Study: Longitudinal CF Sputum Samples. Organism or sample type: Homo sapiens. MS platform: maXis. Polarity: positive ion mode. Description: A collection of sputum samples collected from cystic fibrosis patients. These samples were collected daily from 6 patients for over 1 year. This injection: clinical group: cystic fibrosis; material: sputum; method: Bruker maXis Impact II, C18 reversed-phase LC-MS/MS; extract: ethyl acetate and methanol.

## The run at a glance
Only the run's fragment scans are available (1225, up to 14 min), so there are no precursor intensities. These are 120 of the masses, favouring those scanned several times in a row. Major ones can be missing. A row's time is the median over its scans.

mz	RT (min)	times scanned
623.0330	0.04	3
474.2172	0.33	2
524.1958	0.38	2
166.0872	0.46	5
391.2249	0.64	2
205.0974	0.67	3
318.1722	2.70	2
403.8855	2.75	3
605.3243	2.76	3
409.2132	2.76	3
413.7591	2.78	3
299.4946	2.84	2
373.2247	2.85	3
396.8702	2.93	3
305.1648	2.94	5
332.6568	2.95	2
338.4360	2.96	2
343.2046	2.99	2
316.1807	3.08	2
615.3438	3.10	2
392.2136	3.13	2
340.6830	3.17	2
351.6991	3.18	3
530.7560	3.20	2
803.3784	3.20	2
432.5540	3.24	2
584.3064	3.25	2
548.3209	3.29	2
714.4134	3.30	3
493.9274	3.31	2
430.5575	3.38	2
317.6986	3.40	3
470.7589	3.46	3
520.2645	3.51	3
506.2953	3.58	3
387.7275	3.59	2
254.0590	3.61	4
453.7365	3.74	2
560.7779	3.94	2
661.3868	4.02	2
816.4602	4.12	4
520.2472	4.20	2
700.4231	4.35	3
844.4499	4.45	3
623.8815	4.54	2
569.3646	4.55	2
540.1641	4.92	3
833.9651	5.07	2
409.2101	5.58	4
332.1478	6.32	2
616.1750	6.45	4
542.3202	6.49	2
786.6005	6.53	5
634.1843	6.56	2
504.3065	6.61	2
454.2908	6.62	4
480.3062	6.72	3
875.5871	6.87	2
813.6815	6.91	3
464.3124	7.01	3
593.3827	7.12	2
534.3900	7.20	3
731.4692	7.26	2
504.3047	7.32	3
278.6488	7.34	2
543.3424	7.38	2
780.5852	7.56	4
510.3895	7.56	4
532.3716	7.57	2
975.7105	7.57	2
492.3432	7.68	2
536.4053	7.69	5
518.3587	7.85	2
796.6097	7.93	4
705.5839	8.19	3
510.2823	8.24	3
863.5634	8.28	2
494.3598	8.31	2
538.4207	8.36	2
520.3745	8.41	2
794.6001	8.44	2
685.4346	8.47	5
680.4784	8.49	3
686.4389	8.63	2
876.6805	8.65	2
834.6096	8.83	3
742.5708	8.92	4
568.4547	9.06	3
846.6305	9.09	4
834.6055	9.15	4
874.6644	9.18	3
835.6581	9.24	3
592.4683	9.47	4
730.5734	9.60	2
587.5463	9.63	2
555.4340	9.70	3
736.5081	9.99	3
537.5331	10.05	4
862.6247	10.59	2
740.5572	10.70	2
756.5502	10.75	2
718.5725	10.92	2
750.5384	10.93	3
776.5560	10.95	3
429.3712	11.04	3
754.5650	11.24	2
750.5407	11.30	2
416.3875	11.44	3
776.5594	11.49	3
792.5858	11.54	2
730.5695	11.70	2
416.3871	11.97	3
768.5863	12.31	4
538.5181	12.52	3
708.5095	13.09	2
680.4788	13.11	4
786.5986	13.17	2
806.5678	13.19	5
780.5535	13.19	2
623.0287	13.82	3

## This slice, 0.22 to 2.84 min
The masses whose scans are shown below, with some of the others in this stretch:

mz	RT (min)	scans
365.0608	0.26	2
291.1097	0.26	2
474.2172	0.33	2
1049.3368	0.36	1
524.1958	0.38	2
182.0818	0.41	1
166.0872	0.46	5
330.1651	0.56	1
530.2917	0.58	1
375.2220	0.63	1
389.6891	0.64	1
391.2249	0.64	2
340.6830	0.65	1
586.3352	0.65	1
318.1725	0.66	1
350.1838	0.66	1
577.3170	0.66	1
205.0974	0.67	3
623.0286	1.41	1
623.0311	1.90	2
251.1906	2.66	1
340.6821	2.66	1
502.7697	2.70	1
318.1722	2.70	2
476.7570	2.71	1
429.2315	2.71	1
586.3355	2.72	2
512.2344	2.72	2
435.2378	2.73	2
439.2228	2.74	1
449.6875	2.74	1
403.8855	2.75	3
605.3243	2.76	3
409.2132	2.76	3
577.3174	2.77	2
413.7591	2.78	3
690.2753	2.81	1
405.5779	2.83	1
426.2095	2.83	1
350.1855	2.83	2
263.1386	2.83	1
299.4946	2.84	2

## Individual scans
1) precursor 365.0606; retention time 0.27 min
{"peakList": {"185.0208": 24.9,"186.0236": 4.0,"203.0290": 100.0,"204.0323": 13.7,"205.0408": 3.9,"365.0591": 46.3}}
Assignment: Ranked ion formulas (unconfirmed): C15H13N2O9+, score 0.57. The first would be C15H12N2O9 as [M+H]+. If C15H13N2O9+: assigned product ions: 203.0290 C6H7N2O6+, 185.0208 C6H5N2O5+. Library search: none.

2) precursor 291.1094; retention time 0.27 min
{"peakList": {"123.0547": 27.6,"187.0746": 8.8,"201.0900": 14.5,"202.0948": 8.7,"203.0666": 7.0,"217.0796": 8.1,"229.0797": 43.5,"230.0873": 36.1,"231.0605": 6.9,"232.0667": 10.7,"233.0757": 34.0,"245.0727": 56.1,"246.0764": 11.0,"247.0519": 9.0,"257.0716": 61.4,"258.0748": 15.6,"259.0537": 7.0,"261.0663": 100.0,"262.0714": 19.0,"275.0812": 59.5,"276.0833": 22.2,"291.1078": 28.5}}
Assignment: Best ion formula, uncertain: C16H16N2NaO2+. Some main peaks are unassigned, so the spectrum may be mixed.

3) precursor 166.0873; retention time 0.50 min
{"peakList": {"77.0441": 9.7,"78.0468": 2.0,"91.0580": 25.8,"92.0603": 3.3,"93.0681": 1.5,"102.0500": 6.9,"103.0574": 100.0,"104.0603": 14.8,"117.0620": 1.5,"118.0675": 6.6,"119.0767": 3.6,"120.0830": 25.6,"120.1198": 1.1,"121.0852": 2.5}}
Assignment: Best ion formula, uncertain: C9H12NO2+. Some main peaks are unassigned, so the spectrum may be mixed.

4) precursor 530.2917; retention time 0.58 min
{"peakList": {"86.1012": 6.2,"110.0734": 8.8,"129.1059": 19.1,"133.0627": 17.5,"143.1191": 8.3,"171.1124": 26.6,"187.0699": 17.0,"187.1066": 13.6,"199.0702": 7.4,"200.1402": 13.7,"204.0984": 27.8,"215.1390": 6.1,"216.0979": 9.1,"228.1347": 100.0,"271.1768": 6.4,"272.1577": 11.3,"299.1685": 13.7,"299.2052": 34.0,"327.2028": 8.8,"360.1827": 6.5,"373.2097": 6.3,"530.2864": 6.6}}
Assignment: Fragments with one fitting formula: 143.1191 C7H15N2O+. Formula: undetermined. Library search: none.

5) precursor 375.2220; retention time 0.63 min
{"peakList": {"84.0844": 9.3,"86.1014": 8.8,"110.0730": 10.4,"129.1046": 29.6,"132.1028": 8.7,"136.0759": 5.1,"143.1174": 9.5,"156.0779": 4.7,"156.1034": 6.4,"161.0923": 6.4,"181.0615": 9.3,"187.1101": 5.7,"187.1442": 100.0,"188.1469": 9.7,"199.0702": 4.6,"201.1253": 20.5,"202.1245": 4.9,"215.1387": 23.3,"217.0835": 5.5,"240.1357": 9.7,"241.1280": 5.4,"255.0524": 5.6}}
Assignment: Ion C16H31N4O6+, likely [M+H]+ of C16H30N4O6; structure open.
Peak assignments:
240.1357 = C11H18N3O3+
217.0835 = C8H13N2O5+
215.1387 = C10H19N2O3+
201.1253 = C12H15N3+•
187.1442 = C9H19N2O2+
181.0615 = C8H9N2O3+
161.0923 = C6H13N2O3+
156.0779 = C6H10N3O2+
143.1174 = C7H15N2O+
136.0759 = C8H10NO+
132.1028 = C6H14NO2+
Ranked candidates for C16H30N4O6 [M+H]+:
CC(C)CC(NC(=O)C(N)C(C)O)C(=O)NC(C)C(=O)NC(C)C(=O)O (in silico), p=0.07
CCC(C)C(NC(=O)C(N)C(C)O)C(=O)NC(C)C(=O)NC(C)C(=O)O (in silico), p=0.03
something else, p=0.90

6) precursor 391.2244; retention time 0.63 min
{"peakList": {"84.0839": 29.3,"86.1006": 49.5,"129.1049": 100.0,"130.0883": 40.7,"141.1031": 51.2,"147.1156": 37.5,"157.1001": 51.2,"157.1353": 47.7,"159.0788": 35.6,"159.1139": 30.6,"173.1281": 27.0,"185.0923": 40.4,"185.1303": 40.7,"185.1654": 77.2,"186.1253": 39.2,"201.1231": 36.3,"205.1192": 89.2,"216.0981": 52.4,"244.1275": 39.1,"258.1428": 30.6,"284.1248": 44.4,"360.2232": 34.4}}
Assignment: Fragments with one fitting formula: 141.1031 C7H13N2O+. Formula: undetermined. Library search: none.

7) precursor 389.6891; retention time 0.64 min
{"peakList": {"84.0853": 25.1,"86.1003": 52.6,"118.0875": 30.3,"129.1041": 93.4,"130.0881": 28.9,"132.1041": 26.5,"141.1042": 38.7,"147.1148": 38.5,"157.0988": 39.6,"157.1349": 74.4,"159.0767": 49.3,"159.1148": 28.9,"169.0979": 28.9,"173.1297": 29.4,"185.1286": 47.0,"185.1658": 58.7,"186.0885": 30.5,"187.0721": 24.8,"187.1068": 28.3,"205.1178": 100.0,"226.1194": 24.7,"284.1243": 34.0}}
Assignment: Fragments with one fitting formula: 159.0767 C6H11N2O3+, 118.0875 C5H12NO2+. Formula: undetermined. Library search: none.

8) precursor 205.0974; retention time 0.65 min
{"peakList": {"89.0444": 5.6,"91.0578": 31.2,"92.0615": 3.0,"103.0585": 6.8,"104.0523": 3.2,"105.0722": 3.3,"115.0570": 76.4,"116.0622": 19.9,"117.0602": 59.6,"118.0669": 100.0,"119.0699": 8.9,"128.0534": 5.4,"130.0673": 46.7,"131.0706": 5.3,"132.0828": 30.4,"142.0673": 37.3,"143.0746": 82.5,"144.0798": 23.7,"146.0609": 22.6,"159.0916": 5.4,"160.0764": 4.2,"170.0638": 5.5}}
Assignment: Best ion formula, uncertain: C11H13N2O2+. A better scan would help confirm this. Some main peaks are unassigned, so the spectrum may be mixed.

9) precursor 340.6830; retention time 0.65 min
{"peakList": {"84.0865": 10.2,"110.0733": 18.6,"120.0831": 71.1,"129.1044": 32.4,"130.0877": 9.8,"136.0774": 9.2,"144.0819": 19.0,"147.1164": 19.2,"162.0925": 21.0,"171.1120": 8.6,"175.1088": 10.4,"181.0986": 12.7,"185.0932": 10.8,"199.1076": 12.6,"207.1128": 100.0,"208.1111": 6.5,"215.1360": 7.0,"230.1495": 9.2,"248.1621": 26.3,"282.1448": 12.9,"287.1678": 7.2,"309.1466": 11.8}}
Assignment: Formula: undetermined. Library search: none.

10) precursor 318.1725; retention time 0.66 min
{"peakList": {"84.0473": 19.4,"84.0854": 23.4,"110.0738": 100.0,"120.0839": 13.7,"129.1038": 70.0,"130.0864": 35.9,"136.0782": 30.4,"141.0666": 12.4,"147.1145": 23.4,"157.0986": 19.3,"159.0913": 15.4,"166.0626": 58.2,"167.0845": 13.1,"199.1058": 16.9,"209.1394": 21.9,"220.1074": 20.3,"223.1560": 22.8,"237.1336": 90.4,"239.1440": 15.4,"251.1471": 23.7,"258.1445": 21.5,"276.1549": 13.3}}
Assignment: Fragments with one fitting formula: 159.0913 C10H11N2+. Formula: undetermined. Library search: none.

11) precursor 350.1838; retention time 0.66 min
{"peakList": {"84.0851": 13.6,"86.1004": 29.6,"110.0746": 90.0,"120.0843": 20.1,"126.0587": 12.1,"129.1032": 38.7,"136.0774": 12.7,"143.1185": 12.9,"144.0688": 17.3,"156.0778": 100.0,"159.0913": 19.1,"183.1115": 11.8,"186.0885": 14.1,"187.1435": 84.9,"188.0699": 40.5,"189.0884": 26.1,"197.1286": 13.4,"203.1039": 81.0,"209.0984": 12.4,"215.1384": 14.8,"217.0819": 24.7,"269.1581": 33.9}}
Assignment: Fragments with one fitting formula: 159.0913 C10H11N2+, 143.1185 C7H15N2O+, 129.1032 C6H13N2O+. Formula: undetermined. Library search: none.

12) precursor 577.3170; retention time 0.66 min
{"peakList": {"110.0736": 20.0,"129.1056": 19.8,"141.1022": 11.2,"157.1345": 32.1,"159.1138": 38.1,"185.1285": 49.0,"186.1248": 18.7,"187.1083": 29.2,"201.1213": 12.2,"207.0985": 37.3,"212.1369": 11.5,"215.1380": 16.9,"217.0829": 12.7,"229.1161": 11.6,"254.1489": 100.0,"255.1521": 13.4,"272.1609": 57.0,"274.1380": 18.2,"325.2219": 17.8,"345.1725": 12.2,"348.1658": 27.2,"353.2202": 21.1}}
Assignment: Ion C24H45N6O10+, likely [M+H]+ of C24H44N6O10; structure open.
Peak assignments:
348.1658 = C15H26NO8+
345.1725 = C9H25N6O8+
274.1380 = C6H20N5O7+
272.1609 = C12H22N3O4+
229.1161 = C5H17N4O6+
212.1369 = C5H18N5O4+
187.1083 = C8H15N2O3+
186.1248 = C8H16N3O2+
185.1285 = C9H17N2O2+
159.1138 = C7H15N2O2+
157.1345 = C8H17N2O+
141.1022 = C7H13N2O+

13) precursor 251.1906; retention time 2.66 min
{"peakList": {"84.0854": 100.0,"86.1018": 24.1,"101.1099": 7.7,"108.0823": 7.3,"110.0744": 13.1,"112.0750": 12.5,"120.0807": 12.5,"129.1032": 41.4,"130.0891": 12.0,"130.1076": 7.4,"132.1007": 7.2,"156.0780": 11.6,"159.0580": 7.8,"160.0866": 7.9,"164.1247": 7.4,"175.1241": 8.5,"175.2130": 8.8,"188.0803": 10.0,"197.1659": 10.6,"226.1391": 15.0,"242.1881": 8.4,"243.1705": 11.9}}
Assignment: Formula: undetermined. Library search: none.

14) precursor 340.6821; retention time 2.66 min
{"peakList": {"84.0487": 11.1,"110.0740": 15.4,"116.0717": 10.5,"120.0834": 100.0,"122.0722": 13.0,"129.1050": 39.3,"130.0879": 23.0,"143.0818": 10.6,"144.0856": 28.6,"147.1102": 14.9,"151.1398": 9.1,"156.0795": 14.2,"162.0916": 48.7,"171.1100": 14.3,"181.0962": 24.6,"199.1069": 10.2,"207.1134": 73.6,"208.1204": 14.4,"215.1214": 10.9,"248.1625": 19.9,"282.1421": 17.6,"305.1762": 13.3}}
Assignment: Fragments with one fitting formula: 116.0717 C5H10NO2+. Formula: undetermined. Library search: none.

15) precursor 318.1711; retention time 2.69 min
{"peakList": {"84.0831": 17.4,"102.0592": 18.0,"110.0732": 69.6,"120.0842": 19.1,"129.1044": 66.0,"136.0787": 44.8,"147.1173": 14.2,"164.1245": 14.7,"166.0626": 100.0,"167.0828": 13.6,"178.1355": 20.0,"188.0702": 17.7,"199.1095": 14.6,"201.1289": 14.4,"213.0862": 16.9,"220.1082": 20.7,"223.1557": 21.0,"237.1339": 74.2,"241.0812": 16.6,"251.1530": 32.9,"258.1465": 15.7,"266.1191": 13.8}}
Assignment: Fragments with one fitting formula: 147.1173 C11H15+. Formula: undetermined. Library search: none.

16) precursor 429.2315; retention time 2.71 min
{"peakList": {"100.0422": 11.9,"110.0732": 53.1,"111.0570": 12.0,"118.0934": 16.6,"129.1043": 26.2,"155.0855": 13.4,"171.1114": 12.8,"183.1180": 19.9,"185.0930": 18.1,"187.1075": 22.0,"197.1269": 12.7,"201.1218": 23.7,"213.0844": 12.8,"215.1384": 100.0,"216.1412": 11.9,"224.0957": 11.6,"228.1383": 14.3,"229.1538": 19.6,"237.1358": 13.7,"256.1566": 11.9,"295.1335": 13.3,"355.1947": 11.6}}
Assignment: Fragments with one fitting formula: 155.0855 C12H11+. Formula: undetermined. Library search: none.

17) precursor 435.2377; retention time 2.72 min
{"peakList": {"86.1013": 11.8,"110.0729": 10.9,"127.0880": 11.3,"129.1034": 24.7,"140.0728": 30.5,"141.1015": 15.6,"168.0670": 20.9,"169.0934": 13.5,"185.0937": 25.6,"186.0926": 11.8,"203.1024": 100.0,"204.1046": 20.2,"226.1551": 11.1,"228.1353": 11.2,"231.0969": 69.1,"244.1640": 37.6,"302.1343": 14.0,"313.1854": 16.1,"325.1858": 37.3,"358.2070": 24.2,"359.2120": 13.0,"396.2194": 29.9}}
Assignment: Fragments with one fitting formula: 129.1034 C6H13N2O+. Formula: undetermined. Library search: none.

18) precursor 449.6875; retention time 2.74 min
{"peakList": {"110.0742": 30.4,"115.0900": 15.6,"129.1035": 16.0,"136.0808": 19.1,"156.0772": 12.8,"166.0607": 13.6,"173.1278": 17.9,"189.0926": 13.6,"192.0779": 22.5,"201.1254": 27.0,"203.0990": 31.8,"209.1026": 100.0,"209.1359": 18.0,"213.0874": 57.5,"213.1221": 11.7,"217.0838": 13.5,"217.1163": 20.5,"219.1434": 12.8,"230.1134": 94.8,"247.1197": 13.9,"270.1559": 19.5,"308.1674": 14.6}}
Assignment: Fragments with one fitting formula: 129.1035 C6H13N2O+. Formula: undetermined. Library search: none.

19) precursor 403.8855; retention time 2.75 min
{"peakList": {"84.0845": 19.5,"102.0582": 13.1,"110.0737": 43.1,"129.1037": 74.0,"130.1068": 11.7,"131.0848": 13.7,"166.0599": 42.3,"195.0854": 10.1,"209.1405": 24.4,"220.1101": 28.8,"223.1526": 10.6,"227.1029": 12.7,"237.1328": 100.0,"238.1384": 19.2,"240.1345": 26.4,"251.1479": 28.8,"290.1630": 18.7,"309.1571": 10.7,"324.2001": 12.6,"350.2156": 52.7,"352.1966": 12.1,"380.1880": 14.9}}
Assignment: Formula: undetermined. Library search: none.

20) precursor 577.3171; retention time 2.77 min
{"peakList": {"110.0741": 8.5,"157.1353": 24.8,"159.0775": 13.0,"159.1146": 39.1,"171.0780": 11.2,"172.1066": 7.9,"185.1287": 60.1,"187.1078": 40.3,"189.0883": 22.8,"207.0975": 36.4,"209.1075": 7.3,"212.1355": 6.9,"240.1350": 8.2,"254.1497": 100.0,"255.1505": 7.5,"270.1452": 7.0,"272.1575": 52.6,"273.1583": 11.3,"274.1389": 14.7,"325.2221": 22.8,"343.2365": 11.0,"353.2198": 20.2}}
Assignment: Ion C24H45N6O10+, likely [M+H]+ of C24H44N6O10; structure open.
Peak assignments:
272.1575 = C7H22N5O6+
270.1452 = C12H20N3O4+
254.1497 = C12H20N3O3+
240.1350 = C11H18N3O3+
212.1355 = C5H18N5O4+
209.1075 = C14H13N2+
207.0975 = C7H15N2O5+
187.1078 = C8H15N2O3+
185.1287 = C9H17N2O2+
159.0775 = C6H11N2O3+

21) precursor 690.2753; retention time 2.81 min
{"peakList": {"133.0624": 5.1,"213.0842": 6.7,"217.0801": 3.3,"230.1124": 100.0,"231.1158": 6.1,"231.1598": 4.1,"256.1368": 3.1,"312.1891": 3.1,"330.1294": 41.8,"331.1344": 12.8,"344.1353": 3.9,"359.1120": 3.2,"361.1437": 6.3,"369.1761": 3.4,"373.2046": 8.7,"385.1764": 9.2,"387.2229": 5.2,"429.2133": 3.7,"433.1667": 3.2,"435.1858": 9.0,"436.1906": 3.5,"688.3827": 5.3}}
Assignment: Ion C27H44N7O12S+, likely [M+H]+ of C27H43N7O12S; structure open. Likely class: Carboxylic acids and derivatives.
Peak assignments:
213.0842 = C4H13N4O6+
Ranked candidates for C27H43N7O12S [M+H]+:
CSCCC(NC(=O)C(CC(=O)O)NC(=O)C(NC(=O)C(N)CC(=O)O)C(C)C)C(=O)N1CCCC1C(=O)NC(CC(N)=O)C(=O)O (in silico), p=0.11
something else, p=0.89

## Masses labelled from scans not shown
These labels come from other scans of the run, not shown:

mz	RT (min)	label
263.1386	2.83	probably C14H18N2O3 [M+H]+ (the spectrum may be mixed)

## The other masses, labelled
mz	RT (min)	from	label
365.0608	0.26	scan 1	unknown
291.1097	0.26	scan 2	tentatively C16H16N2NaO2+ (the spectrum may be mixed)
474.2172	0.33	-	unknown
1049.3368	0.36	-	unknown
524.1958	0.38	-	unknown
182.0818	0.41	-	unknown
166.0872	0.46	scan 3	tentatively C9H12NO2+ (the spectrum may be mixed)
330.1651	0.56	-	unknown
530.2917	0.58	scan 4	unknown
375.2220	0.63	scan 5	probably C16H30N4O6 [M+H]+
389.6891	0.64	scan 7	unknown
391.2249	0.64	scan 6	unknown
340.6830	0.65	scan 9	unknown
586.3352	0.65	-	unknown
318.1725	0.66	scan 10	unknown
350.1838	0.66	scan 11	unknown
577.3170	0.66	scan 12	probably C24H44N6O10 [M+H]+
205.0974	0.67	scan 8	tentatively C11H13N2O2+ (the spectrum may be mixed)
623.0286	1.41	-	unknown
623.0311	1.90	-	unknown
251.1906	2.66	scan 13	unknown
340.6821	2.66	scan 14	unknown
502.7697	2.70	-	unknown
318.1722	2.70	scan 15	unknown
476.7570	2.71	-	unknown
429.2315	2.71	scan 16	unknown
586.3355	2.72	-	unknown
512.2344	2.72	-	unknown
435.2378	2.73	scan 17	unknown
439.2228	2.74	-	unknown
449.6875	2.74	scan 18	unknown
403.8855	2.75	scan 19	unknown
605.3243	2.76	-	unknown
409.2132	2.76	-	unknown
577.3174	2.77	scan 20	probably C24H44N6O10 [M+H]+
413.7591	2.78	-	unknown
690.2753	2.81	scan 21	probably C27H43N7O12S [M+H]+
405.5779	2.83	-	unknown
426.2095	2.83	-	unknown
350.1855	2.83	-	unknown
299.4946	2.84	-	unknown